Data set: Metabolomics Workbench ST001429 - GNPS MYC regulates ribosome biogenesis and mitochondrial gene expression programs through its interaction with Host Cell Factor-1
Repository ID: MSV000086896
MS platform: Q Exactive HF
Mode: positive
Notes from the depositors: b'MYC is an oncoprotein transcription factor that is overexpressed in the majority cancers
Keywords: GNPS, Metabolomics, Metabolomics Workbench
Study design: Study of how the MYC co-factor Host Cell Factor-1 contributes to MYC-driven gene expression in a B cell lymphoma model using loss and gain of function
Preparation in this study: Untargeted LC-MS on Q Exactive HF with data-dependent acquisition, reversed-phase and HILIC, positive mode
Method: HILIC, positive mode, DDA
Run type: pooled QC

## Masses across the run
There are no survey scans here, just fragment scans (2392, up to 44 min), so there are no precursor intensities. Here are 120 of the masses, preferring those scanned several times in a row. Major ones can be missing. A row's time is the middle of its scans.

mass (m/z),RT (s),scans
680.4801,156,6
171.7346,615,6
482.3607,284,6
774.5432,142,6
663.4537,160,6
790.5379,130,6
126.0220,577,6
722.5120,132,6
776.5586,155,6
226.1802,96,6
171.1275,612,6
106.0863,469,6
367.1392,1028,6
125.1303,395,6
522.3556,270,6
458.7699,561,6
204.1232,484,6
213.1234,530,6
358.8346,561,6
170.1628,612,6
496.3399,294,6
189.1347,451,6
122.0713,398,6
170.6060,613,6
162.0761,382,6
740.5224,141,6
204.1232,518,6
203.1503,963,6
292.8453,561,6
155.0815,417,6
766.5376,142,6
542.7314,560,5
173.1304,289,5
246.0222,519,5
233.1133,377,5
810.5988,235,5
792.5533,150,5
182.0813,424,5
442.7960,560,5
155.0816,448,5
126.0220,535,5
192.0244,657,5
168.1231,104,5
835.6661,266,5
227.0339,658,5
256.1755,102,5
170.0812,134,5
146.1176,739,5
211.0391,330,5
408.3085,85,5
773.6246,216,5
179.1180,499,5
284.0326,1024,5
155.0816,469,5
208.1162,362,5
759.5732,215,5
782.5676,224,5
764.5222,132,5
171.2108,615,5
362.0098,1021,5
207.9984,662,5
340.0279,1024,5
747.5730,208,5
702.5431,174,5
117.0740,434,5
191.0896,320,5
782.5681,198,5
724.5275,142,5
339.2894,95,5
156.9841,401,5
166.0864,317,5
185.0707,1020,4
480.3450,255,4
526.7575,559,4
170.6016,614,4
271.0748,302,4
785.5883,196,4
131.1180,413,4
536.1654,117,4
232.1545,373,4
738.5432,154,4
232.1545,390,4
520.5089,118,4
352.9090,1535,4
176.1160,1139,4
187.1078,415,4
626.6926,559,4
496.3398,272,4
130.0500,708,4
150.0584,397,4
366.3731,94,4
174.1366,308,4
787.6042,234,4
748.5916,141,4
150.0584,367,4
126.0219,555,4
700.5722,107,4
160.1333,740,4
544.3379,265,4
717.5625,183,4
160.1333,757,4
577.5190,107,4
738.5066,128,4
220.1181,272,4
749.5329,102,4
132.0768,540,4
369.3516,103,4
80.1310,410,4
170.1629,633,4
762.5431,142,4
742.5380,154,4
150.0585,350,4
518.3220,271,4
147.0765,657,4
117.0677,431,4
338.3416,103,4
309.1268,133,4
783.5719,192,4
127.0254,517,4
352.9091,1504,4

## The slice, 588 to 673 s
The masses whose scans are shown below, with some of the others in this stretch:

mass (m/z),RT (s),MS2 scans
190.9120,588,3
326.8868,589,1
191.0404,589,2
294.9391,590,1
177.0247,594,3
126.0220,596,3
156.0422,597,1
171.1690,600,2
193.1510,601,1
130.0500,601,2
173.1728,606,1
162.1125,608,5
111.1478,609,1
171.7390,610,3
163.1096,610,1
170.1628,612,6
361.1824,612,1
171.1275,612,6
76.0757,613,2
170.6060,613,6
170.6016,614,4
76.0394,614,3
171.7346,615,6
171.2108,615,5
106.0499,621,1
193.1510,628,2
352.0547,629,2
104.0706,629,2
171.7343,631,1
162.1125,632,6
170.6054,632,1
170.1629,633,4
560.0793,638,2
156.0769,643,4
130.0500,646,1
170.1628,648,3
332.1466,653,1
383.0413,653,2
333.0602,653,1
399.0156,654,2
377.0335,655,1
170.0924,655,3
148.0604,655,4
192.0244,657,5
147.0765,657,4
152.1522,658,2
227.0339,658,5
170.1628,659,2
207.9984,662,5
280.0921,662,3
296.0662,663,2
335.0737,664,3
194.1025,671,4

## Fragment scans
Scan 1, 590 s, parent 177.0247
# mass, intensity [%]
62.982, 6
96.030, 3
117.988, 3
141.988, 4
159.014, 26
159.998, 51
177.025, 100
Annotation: Mass differences fit NH3 to 159.998, H2O to 159.014.

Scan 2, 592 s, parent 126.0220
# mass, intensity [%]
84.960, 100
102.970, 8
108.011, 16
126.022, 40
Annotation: C2H7NO3S, seen as [M+H]+; assigned to Taurine, NCCS(=O)(=O)O. Much of the strong signal is not assigned to this ion.

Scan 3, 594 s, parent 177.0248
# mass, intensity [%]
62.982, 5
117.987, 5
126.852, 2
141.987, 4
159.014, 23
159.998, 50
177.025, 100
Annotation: Mass differences fit NH3 to 159.998, H2O to 159.014.

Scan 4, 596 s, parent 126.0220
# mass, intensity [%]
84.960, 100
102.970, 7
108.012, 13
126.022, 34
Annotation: C2H7NO3S, seen as [M+H]+; assigned to Taurine, NCCS(=O)(=O)O. Much of the strong signal is not assigned to this ion.

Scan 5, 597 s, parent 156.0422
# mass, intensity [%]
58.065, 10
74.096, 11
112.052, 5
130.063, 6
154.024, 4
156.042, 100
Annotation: Ion C3H11NO4P+, likely [M+H]+ of C3H10NO4P; structure open.

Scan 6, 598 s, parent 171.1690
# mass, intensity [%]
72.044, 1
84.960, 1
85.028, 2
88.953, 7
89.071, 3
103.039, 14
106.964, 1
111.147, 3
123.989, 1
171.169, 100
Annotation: Mass differences fit C2H4O2 to 111.147.

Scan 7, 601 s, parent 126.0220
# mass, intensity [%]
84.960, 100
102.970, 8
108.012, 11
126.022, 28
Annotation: C2H7NO3S, seen as [M+H]+; assigned to Taurine, NCCS(=O)(=O)O. Much of the strong signal is not assigned to this ion.

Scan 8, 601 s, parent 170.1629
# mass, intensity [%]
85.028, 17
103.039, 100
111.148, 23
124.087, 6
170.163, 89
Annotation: Unassigned.

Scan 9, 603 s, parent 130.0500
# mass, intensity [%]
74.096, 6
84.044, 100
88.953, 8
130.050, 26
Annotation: Ion C5H8NO3+, likely [M+H]+ of C5H7NO3; structure open. Estimated probability 0.88.
Ranked candidates for C5H7NO3 [M+H]+: Pyroglutamic acid, O=C1CCC(C(=O)O)N1 0.27; not listed 0.73
Peak assignments: 130.050 C5H8NO3+ precursor; 84.044 C4H6NO+ (loss of CH2O2)

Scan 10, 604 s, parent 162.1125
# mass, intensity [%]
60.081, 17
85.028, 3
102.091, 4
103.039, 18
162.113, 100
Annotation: The ion is C7H16NO3+. Estimated probability 1.00.
Peak assignments: 162.113 C7H16NO3+ precursor; 103.039 C4H7O3+ (loss of C3H9N); 102.091 C5H12NO+ (loss of C2H4O2); 85.028 C4H5O2+; 60.081 C3H10N+

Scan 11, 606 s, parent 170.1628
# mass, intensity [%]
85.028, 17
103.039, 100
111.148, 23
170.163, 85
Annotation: No annotation.

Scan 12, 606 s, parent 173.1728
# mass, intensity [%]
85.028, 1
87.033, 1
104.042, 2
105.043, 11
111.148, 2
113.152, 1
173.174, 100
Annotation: Mass differences fit C2H4O2 to 113.152.

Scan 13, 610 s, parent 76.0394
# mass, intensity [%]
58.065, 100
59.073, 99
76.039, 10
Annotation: The ion is C2H6NO2+. Much of the strong signal is not assigned to this ion.

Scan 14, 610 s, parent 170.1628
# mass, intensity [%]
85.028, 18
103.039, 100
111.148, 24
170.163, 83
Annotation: Not annotated.

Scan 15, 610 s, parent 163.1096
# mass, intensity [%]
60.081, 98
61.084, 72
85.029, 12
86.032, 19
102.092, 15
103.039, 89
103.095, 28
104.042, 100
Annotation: By mass alone: 103.039 C4H7O3+, 102.092 C5H12NO+, 60.081 C3H10N+.

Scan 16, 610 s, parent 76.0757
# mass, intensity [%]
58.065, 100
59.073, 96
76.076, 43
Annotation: [M+H]+ of C3H9NO; probably Trimethylamine N-oxide, C[N+](C)(C)[O-] or a near isomer. Estimated probability 0.81.
Ranked candidates: Trimethylamine N-oxide, C[N+](C)(C)[O-] as [M+H]+ 0.44; Hydroxytrimethylaminium, C[N+](C)(C)O as [M]+ 0.04; not listed 0.52
Peak assignments: 76.076 C3H10NO+ precursor; 58.065 C3H8N+ (loss of H2O)

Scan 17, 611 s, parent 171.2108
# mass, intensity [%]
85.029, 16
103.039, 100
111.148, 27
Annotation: Best ion formula, uncertain: C12H27+.

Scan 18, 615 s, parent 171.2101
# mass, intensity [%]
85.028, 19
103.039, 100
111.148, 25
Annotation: Best ion formula, uncertain: C12H27+.

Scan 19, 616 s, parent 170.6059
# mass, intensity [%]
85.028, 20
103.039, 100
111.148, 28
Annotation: No annotation.

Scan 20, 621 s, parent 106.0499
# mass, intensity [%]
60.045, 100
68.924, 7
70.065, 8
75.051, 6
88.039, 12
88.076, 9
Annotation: C3H7NO3, seen as [M+H]+; assigned to SERINE, NC(CO)C(=O)O. Estimated probability 0.90. Likely class: Carboxylic acids and derivatives.
Ranked candidates for C3H7NO3 [M+H]+: SERINE, NC(CO)C(=O)O 0.90; not listed 0.10
Peak assignments: 88.039 C3H6NO2+ (loss of H2O); 60.045 C2H6NO+ (loss of CH2O2)

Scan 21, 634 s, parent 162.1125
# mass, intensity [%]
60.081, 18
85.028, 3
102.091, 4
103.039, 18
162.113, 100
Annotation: The ion is C7H16NO3+. Estimated probability 1.00.
Peak assignments: 162.113 C7H16NO3+ precursor; 103.039 C4H7O3+ (loss of C3H9N); 102.091 C5H12NO+ (loss of C2H4O2); 85.028 C4H5O2+; 60.081 C3H10N+

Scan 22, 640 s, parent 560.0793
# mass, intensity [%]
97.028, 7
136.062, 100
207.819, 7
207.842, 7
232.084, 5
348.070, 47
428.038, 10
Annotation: Adenosine 5'-diphosphoribose, Nc1ncnc2c1ncn2C1OC(COP(=O)(O)OP(=O)(O)OCC(O)C(O)C(O)C=O)C(O)C1O or a close isomer (C15H23N5O14P2, [M+H]+). Estimated probability 0.99. Likely class: Purine nucleotides.
Ranked candidates for C15H23N5O14P2 [M+H]+: Adenosine 5'-diphosphoribose, Nc1ncnc2c1ncn2C1OC(COP(=O)(O)OP(=O)(O)OCC2OC(O)C(O)C2O)C(O)C1O 0.13; not listed 0.87
Peak assignments: 136.062 C5H6N5+; 97.028 C5H5O2+

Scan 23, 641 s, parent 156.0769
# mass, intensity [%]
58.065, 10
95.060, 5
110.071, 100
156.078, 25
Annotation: C6H9N3O2, seen as [M+H]+; assigned to histidine, NC(Cc1c[nH]cn1)C(=O)O. Estimated probability 0.90. Likely class: Carboxylic acids and derivatives.
Ranked candidates for C6H9N3O2 [M+H]+: histidine, NC(Cc1c[nH]cn1)C(=O)O 0.90; not listed 0.10
Peak assignments: 156.078 C6H10N3O2+ precursor; 110.071 C5H8N3+ histidine immonium; 95.060 C5H7N2+ (loss of CH3NO2); 58.065 C3H8N+ (loss of C3H2N2O2)

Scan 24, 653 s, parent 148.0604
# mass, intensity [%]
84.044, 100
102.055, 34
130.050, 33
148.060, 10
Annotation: glutamic acid, C5H9NO4, [M+H]+, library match (level 2). SMILES NC(CCC(=O)O)C(=O)O No standard was run, so an isomer is possible.
Peak assignments: 148.060 C5H10NO4+ precursor; 130.050 C5H8NO3+ (loss of H2O); 102.055 C4H8NO2+ (loss of CH2O2); 84.044 C4H6NO+ (loss of CH2O2 + H2O)

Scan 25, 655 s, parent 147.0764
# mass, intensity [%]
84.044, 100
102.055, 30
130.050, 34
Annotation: Glutamine, C5H10N2O3, [M+H]+, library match (level 2). SMILES C(=N)(O)CCC(N)C(=O)O. Compound class: Carboxylic acids and derivatives.
Peak assignments: 130.050 C5H8NO3+ (loss of NH3); 102.055 C4H8NO2+ (loss of CH3NO); 84.044 C4H6NO+ (loss of CH5NO2)

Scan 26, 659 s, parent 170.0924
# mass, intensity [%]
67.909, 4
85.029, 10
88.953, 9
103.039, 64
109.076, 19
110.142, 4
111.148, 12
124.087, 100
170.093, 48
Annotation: Ion C7H12N3O2+, likely [M+H]+ of C7H11N3O2; structure open. Estimated probability 1.00. Likely class: Carboxylic acids and derivatives.
Peak assignments: 170.093 C7H12N3O2+ precursor; 124.087 C6H10N3+ (loss of CH2O2); 109.076 C6H9N2+ (loss of CH3NO2); 85.029 C4H5O2+ (loss of C3H7N3)

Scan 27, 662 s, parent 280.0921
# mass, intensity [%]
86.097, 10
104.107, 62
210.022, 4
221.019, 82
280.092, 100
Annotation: C8H20NO6P, seen as [M+Na]+; assigned to Glycero-3-phosphocholine, C[N+](C)(C)CCOP(=O)([O-])OCC(O)CO. Estimated probability 0.98. Likely class: Glycerophospholipids.
Ranked candidates for C8H20NO6P [M+Na]+: Glycero-3-phosphocholine, C[N+](C)(C)CCOP(=O)([O-])OCC(O)CO 0.98; not listed 0.02
Peak assignments: 280.092 C8H20NNaO6P+ precursor; 221.019 C5H11NaO6P+ (loss of C3H9N); 104.107 C5H14NO+ choline; 86.097 C5H12N+

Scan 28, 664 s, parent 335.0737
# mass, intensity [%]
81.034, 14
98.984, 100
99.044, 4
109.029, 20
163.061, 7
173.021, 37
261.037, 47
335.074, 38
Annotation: Ion C9H20O11P+, likely [M+H]+ of C9H19O11P; structure open. Estimated probability 1.00. Likely class: Glycerophospholipids.
Ranked candidates for C9H19O11P [M+H]+: Glycerylphosphoinositol, O=P(O)(OCC(O)CO)OC1C(O)C(O)C(O)C(O)C1O 0.39; O=P(O)(OCC(O)CO)OC1OC(CO)C(O)C(O)C1O 0.04; O=P(O)(OC(CO)CO)OC1C(O)C(O)C(O)C(O)C1O (in silico) 0.03; not listed 0.54
Peak assignments: 335.074 C9H20O11P+ precursor; 261.037 C6H14O9P+ (loss of C3H6O2); 173.021 C3H10O6P+; 163.061 C6H11O5+; 109.029 C6H5O2+; 99.044 C5H7O2+; 98.984 H4O4P+; 81.034 C5H5O+

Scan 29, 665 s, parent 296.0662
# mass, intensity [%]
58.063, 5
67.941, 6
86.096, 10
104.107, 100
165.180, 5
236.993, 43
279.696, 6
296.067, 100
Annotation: Comes out with scan 27, and the two masses fit one molecule, C8H20NO6P, as [M+Na]+ there and [M+K]+ here. C8H20NO6P, seen as [M+K]+; assigned to Glycero-3-phosphocholine, C[N+](C)(C)CCOP(=O)([O-])OCC(O)CO. Estimated probability 0.94. Likely class: Glycerophospholipids.
Ranked candidates for C8H20NO6P [M+K]+: Glycero-3-phosphocholine, C[N+](C)(C)CCOP(=O)([O-])OCC(O)CO 0.94; not listed 0.06
Peak assignments: 296.067 C8H20KNO6P+ precursor; 236.993 C5H11KO6P+ (loss of C3H9N); 104.107 C5H14NO+ choline; 86.096 C5H12N+

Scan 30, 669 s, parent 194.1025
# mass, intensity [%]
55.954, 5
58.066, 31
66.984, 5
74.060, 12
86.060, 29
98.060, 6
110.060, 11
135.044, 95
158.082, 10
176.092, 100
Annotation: Ion C7H16NO5+, likely [M+H]+ of C7H15NO5; structure open. Estimated probability 0.97. Likely class: Organooxygen compounds.
Ranked candidates for C7H15NO5 [M+H]+: N-Methylglucosamine, CNC(C=O)C(O)C(O)C(O)CO 0.24; RefChem:934833, CNC1C(O)OC(CO)C(O)C1O 0.03; not listed 0.73
Peak assignments: 176.092 C7H14NO4+ (loss of H2O); 158.082 C7H12NO3+ (loss of 2 H2O); 110.060 C6H8NO+; 98.060 C5H8NO+; 86.060 C4H8NO+; 74.060 C3H8NO+; 58.066 C3H8N+

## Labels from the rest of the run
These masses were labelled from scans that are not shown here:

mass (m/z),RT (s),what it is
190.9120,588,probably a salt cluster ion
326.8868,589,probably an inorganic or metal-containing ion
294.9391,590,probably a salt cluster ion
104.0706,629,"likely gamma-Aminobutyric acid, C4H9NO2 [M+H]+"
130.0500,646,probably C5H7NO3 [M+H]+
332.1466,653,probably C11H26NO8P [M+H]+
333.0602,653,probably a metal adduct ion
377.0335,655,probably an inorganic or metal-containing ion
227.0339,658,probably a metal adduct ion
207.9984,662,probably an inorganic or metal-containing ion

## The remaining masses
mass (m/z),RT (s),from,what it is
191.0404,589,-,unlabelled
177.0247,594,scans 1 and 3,unlabelled
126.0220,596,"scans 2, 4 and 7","likely Taurine, C2H7NO3S [M+H]+ (the spectrum may be mixed)"
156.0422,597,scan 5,probably C3H10NO4P [M+H]+
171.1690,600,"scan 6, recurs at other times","unlabelled (perhaps background, or a peak's tail)"
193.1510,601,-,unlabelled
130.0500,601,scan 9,probably C5H7NO3 [M+H]+
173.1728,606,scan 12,unlabelled
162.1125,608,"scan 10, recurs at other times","C7H16NO3+ (perhaps background, or a peak's tail)"
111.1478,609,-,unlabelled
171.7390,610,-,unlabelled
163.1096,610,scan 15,unlabelled
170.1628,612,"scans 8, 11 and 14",unlabelled
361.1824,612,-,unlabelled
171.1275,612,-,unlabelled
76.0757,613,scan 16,"likely Trimethylamine N-oxide or an isomer, C3H9NO [M+H]+"
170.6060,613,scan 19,unlabelled
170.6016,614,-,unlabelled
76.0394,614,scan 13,probably C2H6NO2+ (the spectrum may be mixed)
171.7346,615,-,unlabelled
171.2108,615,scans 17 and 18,tentatively C12H27+
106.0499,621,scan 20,"SERINE, C3H7NO3 [M+H]+"
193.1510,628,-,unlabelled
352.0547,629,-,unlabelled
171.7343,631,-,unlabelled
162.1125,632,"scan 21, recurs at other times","C7H16NO3+ (perhaps background, or a peak's tail)"
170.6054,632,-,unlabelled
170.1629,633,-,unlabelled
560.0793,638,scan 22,"Adenosine 5'-diphosphoribose or an isomer, C15H23N5O14P2 [M+H]+"
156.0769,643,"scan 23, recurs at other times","histidine, C6H9N3O2 [M+H]+ (perhaps background, or a peak's tail)"
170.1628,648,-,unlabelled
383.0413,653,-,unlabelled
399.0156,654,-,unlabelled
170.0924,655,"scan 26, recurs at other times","probably C7H11N3O2 [M+H]+ (perhaps background, or a peak's tail)"
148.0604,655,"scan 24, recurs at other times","putatively glutamic acid, C5H9NO4 [M+H]+ (perhaps background, or a peak's tail)"
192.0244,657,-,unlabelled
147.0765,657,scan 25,"putatively Glutamine, C5H10N2O3 [M+H]+"
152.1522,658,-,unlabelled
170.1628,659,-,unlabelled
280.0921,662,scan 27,"Glycero-3-phosphocholine, C8H20NO6P [M+Na]+"
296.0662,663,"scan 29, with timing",probably [M+K]+ of the molecule that gives 280.0921 (Glycero-3-phosphocholine)
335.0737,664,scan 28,probably C9H19O11P [M+H]+
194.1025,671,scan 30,probably C7H15NO5 [M+H]+

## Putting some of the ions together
- At 662 s, 2 masses probably come from one molecule, Glycero-3-phosphocholine (C8H20NO6P): 280.0921 [M+Na]+ and 296.0662 [M+K]+.